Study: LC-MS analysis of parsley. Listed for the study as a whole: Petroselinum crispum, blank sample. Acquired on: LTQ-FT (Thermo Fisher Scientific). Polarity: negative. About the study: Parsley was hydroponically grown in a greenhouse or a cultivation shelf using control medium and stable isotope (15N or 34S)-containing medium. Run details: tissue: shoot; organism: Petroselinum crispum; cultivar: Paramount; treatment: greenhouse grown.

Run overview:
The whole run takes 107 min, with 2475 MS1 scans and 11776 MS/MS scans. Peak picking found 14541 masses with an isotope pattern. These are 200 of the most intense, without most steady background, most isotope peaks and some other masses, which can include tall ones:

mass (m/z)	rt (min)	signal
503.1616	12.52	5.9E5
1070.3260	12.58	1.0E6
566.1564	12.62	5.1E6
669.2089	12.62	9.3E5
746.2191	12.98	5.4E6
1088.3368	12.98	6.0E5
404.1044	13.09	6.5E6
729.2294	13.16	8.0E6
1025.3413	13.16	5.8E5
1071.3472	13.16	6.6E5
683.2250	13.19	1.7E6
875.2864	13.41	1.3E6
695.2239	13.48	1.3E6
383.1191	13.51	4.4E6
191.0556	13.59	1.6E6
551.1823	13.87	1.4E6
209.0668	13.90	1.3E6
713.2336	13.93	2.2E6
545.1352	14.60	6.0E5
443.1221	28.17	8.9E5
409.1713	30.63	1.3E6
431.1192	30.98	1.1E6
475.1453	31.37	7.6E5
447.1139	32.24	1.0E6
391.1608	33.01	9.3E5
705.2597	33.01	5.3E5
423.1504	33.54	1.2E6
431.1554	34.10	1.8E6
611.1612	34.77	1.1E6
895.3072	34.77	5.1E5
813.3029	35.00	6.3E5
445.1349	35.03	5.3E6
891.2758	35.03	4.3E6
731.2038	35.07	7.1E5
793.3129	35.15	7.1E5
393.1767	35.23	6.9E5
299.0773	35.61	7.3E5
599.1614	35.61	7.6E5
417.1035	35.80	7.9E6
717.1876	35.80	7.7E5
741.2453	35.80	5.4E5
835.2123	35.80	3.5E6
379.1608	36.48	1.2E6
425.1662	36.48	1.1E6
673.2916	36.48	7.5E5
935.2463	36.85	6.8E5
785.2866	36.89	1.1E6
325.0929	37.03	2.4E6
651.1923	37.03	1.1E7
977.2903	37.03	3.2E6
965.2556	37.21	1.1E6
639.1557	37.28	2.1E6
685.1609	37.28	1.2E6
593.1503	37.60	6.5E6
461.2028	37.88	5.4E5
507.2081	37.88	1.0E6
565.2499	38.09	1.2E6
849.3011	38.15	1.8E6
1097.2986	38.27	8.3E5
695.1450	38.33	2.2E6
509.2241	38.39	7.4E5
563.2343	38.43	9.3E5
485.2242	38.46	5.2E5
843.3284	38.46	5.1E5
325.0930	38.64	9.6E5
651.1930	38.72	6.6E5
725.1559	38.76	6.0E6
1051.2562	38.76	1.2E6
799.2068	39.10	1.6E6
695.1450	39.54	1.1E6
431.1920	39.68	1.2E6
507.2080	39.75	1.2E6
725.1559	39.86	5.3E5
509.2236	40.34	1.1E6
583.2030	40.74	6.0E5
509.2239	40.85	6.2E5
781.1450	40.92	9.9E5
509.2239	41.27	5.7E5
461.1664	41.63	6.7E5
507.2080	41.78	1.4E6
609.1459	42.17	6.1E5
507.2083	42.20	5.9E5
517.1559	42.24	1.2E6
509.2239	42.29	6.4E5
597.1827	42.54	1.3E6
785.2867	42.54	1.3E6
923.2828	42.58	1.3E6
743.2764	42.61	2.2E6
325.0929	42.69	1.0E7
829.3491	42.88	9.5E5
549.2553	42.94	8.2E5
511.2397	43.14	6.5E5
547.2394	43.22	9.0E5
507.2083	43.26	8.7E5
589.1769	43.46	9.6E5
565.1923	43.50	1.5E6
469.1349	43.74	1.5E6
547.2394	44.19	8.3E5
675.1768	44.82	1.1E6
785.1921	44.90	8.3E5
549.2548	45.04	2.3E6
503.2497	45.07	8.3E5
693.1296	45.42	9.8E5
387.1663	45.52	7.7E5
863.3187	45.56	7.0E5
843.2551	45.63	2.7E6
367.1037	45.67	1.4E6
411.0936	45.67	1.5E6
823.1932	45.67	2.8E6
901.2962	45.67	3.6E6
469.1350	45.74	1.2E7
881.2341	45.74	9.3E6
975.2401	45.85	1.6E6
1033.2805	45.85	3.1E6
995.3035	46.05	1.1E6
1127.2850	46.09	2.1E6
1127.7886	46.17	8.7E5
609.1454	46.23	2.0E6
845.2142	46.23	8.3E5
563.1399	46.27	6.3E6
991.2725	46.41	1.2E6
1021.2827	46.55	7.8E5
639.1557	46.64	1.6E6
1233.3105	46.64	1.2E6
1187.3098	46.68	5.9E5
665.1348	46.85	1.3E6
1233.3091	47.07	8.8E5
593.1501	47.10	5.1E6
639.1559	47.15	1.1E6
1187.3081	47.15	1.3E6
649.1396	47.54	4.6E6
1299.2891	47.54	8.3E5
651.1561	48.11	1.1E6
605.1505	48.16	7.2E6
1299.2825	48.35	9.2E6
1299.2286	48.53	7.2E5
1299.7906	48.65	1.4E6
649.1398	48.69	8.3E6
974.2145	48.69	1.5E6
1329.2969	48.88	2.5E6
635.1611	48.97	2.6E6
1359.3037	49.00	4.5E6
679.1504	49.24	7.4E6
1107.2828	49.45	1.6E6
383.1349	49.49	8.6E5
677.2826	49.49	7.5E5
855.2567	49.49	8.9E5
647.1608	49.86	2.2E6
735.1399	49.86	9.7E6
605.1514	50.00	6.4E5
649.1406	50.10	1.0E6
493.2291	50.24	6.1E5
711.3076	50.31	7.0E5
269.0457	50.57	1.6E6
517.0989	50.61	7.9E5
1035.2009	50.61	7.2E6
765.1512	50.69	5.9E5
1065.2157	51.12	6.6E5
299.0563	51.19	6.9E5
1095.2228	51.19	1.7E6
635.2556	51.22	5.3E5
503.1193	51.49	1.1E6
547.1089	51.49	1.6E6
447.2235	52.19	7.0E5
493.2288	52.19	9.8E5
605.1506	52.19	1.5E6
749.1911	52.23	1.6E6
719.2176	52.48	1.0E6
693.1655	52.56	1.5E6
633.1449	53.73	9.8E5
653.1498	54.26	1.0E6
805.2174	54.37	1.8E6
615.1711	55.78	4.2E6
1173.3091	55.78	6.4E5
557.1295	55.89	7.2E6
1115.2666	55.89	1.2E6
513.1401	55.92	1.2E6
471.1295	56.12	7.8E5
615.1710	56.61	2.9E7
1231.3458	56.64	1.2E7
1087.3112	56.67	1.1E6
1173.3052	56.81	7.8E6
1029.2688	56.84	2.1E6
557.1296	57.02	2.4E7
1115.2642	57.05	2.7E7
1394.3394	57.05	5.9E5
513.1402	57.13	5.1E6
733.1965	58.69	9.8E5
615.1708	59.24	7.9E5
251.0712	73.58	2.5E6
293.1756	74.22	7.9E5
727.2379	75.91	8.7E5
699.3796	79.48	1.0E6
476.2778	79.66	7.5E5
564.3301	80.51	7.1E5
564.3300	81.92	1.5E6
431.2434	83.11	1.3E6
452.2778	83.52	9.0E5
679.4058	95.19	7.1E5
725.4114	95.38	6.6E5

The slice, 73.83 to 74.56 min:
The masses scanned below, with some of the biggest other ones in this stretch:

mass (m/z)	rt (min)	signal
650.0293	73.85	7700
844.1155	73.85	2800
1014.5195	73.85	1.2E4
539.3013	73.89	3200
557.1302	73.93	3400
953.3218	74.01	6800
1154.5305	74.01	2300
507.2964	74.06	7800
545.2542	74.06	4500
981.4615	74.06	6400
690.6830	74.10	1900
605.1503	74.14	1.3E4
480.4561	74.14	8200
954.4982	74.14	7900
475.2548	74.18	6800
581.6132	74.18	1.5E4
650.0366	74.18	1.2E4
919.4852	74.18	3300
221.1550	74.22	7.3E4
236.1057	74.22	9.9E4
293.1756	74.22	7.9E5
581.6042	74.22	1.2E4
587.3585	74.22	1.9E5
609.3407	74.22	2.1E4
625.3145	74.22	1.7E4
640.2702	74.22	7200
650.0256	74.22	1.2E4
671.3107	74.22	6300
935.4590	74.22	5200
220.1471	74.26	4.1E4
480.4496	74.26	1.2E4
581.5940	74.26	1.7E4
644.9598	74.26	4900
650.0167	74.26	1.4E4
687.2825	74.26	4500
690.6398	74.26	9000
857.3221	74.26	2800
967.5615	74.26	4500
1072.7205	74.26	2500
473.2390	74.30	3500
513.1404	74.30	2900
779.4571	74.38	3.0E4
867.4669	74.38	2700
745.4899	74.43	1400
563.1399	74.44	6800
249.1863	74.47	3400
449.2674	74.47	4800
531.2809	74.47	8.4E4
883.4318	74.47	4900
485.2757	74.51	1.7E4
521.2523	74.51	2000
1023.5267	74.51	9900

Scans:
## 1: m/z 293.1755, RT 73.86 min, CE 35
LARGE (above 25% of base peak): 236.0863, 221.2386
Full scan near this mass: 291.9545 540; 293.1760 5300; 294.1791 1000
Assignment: Best ion formula, uncertain: C17H25O4-. This scan alone may not settle the call. Much of the strong signal is not assigned to this ion.

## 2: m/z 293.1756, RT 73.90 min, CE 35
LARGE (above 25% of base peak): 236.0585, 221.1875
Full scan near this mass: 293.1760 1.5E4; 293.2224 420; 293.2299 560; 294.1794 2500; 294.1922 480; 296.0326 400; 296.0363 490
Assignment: Best ion formula, uncertain: C17H25O4-. Much of the strong signal is not assigned to this ion.

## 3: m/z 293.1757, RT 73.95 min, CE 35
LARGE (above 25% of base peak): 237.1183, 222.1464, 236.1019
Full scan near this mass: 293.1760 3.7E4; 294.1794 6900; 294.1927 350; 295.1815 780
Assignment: Best ion formula, uncertain: C17H25O4-. Much of the strong signal is not assigned to this ion.

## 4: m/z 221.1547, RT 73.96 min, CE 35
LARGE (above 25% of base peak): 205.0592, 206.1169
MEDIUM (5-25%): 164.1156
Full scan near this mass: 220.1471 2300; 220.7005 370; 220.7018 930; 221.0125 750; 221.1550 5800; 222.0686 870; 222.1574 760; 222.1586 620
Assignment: Best ion formula, uncertain: C14H21O2-. This scan alone may not settle the call. Much of the strong signal is not assigned to this ion.

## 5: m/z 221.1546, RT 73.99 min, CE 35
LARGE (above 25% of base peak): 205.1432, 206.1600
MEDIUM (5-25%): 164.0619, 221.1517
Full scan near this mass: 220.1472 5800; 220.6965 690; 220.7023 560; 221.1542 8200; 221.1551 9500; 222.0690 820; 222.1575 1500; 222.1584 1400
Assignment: Ion C14H21O2-, likely [M-H]- of C14H22O2; structure open. Much of the strong signal is not assigned to this ion. The spectrum may be mixed.

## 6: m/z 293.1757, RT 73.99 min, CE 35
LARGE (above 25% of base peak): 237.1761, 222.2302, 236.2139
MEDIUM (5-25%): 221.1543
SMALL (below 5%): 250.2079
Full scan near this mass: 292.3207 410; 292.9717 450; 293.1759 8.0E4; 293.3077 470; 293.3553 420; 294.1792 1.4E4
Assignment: Best ion formula, uncertain: C17H25O4-. This scan alone may not settle the call. Much of the strong signal is not assigned to this ion.

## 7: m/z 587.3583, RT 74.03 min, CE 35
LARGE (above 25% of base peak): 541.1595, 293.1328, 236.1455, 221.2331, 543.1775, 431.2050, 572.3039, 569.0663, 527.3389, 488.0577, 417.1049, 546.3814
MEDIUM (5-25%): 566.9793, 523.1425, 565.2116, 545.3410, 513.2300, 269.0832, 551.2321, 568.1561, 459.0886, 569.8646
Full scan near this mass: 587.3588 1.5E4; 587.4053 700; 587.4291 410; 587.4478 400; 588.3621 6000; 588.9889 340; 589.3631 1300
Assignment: Best ion formula, uncertain: C34H51O8-. Much of the strong signal is not assigned to this ion.

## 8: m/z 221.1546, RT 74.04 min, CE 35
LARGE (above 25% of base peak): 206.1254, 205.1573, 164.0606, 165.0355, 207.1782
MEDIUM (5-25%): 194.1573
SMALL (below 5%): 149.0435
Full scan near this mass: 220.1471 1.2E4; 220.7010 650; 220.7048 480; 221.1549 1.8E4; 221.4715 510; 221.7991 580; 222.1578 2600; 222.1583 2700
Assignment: Elutes with scan 6, which has this ion among its fragments, so it may be a piece broken off in the ion source. From this scan alone: Best ion formula, uncertain: C14H21O2-. Much of the strong signal is not assigned to this ion.

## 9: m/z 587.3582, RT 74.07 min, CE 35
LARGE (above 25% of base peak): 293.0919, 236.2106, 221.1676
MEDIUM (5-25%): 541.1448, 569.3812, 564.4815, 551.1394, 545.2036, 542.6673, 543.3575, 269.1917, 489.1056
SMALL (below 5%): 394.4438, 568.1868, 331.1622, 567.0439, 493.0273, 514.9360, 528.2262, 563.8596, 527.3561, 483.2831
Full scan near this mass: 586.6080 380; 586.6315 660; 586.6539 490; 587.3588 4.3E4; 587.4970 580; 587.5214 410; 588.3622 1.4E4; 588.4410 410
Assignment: Best ion formula, uncertain: C34H51O8-. This scan alone may not settle the call. Much of the strong signal is not assigned to this ion.

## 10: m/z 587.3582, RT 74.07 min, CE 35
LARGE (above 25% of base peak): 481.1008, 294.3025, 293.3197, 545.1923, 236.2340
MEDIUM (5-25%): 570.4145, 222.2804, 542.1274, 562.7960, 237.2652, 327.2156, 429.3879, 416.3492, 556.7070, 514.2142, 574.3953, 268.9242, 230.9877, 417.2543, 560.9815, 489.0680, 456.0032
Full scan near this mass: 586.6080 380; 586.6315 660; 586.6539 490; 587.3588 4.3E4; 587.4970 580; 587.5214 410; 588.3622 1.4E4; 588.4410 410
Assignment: Best ion formula, uncertain: C34H51O8-. This scan alone may not settle the call. Much of the strong signal is not assigned to this ion.

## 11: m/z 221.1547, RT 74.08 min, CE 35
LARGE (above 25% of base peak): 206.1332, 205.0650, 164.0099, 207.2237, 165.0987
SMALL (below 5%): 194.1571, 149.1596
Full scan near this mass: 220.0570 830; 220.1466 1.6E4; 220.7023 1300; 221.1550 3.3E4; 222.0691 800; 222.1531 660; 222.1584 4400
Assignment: Appears at about the same time as scan 6, which has this ion among its fragments, so it may be a piece broken off in the ion source. From this scan alone: Best ion formula, uncertain: C14H21O2-. This scan alone may not settle the call. Much of the strong signal is not assigned to this ion.

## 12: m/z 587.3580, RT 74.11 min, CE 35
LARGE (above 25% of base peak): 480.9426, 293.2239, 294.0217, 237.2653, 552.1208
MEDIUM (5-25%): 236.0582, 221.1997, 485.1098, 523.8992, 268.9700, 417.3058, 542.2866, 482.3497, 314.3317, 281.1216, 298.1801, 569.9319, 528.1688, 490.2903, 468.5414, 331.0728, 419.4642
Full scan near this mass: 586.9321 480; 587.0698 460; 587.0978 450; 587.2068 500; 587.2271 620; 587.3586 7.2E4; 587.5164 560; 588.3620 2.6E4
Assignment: Best ion formula, uncertain: C34H51O8-. This scan alone may not settle the call. Much of the strong signal is not assigned to this ion.

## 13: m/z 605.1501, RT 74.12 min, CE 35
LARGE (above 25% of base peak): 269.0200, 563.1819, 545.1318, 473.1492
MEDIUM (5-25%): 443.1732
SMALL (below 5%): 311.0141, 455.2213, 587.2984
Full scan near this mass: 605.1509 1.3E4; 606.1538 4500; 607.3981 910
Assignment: Best ion formula, uncertain: C28H29O15-. This scan alone may not settle the call. Much of the strong signal is not assigned to this ion.

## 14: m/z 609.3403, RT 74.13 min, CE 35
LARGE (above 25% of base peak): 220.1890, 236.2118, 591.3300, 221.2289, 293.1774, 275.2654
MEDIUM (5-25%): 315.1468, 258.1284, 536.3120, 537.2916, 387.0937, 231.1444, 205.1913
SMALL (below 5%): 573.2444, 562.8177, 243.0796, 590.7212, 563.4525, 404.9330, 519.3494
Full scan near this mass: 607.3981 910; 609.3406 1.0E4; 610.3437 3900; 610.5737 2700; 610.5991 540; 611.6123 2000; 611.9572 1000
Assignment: Best ion formula, uncertain: C34H50NaO8-. This ion alone may not settle the call.

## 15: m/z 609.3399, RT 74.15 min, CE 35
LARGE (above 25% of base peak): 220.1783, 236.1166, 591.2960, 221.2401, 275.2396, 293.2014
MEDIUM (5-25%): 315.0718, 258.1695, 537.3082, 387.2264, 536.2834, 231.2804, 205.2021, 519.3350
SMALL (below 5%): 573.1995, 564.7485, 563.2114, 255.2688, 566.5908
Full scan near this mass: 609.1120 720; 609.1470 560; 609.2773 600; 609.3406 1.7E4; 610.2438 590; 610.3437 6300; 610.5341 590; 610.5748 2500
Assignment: Best ion formula, uncertain: C34H50NaO8-. This ion alone may not settle the call. Much of the strong signal is not assigned to this ion.

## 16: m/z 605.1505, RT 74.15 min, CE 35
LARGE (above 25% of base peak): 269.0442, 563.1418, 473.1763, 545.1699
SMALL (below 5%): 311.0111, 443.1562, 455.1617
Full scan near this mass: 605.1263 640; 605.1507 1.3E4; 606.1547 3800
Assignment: Best ion formula, uncertain: C28H29O15-. This scan alone may not settle the call.

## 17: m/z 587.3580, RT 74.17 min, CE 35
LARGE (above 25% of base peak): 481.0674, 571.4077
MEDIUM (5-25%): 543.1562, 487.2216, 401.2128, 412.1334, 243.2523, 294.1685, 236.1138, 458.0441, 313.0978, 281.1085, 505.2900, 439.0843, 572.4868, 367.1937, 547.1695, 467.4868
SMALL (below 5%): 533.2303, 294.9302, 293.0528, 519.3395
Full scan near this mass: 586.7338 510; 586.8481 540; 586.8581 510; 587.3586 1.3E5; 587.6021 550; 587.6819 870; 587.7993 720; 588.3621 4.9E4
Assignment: Best ion formula, uncertain: C34H51O8-. Much of the strong signal is not assigned to this ion.

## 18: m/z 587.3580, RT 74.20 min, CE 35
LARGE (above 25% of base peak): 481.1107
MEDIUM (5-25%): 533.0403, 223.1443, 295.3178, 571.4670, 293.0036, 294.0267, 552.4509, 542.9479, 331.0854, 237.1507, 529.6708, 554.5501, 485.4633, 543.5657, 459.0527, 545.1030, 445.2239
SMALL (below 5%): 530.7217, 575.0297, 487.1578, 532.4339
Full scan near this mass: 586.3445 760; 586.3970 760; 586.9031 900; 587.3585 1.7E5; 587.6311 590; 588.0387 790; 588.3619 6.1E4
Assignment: Best ion formula, uncertain: C34H51O8-. This scan alone may not settle the call. Much of the strong signal is not assigned to this ion.

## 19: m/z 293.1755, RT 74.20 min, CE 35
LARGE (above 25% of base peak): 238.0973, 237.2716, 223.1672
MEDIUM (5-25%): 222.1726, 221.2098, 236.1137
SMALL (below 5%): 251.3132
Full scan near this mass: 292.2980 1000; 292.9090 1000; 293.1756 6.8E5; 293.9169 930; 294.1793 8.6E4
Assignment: Best ion formula, uncertain: C17H25O4-. This scan alone may not settle the call. Much of the strong signal is not assigned to this ion.

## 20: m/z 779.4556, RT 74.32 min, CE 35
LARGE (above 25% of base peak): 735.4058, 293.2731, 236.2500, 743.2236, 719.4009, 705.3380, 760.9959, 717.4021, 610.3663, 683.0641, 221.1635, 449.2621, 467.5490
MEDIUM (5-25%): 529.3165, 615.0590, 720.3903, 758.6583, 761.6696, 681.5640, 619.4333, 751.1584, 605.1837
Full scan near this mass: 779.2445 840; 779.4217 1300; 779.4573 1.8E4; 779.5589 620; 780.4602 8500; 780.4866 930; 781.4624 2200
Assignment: Best ion formula, uncertain: C42H67O13-. This scan alone may not settle the call. Much of the strong signal is not assigned to this ion.

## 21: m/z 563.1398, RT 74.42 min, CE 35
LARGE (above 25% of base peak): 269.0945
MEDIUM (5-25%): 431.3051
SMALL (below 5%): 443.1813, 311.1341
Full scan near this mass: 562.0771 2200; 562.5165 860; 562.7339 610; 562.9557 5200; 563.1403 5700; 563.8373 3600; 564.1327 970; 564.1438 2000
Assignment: Best ion formula, uncertain: C26H27O14-. This scan alone may not settle the call. Much of the strong signal is not assigned to this ion. The spectrum may be mixed.

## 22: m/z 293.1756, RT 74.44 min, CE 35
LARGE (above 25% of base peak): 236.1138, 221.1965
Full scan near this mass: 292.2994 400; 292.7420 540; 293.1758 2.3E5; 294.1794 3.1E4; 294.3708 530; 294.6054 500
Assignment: Best ion formula, uncertain: C17H25O4-. Much of the strong signal is not assigned to this ion.

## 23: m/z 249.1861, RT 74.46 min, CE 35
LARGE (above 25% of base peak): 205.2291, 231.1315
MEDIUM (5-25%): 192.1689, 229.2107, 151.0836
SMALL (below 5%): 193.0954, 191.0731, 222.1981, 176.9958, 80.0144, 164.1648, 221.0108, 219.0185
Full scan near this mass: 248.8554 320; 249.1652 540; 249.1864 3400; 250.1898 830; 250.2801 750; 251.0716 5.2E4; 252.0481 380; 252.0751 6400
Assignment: Best ion formula, uncertain: C16H25O2-. This scan alone may not settle the call. Much of the strong signal is not assigned to this ion.

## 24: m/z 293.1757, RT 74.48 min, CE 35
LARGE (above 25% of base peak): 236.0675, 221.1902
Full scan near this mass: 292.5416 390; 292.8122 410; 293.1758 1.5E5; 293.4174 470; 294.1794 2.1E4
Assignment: The ion is C17H25O4-. Much of the strong signal is not assigned to this ion.

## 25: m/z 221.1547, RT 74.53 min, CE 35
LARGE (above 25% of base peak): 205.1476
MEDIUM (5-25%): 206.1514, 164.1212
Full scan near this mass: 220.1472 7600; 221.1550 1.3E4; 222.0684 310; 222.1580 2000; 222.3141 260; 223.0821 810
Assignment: This mass peaks at the same time as that of scan 6, whose fragments include this mass, so it may be a piece broken off in the ion source. Without that clue: Best ion formula, uncertain: C14H21O2-. Much of the strong signal is not assigned to this ion.

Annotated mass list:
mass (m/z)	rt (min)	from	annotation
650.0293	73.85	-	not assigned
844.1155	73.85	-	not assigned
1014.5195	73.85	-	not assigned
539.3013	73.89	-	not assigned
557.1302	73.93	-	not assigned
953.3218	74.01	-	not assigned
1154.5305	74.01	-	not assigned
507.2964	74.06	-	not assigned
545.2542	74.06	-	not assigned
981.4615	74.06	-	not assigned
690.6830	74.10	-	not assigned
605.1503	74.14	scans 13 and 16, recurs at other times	tentatively C28H29O15- (the spectrum may be mixed) (perhaps background, or a peak's tail)
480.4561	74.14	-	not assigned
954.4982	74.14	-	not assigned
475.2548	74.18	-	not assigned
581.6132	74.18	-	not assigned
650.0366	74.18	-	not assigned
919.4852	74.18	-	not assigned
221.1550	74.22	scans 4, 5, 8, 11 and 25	probably C14H22O2 [M-H]- (the spectrum may be mixed)
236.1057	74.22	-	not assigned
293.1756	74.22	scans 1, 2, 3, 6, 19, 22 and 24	tentatively C17H25O4- (the spectrum may be mixed)
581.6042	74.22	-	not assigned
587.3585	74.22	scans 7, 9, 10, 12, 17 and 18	tentatively C34H51O8- (the spectrum may be mixed)
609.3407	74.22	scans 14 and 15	tentatively C34H50NaO8-
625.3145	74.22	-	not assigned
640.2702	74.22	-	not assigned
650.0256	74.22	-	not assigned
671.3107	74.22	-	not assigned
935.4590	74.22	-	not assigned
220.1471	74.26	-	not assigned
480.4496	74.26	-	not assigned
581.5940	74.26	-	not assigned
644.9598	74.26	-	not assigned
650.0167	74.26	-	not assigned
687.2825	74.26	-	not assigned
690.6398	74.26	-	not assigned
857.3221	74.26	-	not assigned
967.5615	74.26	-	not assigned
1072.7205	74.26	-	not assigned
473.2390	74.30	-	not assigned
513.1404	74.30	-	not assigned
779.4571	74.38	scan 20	tentatively C42H67O13- (the spectrum may be mixed)
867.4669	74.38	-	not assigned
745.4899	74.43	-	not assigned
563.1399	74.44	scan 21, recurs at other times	tentatively C26H27O14- (the spectrum may be mixed) (perhaps background, or a peak's tail)
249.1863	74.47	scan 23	tentatively C16H25O2- (the spectrum may be mixed)
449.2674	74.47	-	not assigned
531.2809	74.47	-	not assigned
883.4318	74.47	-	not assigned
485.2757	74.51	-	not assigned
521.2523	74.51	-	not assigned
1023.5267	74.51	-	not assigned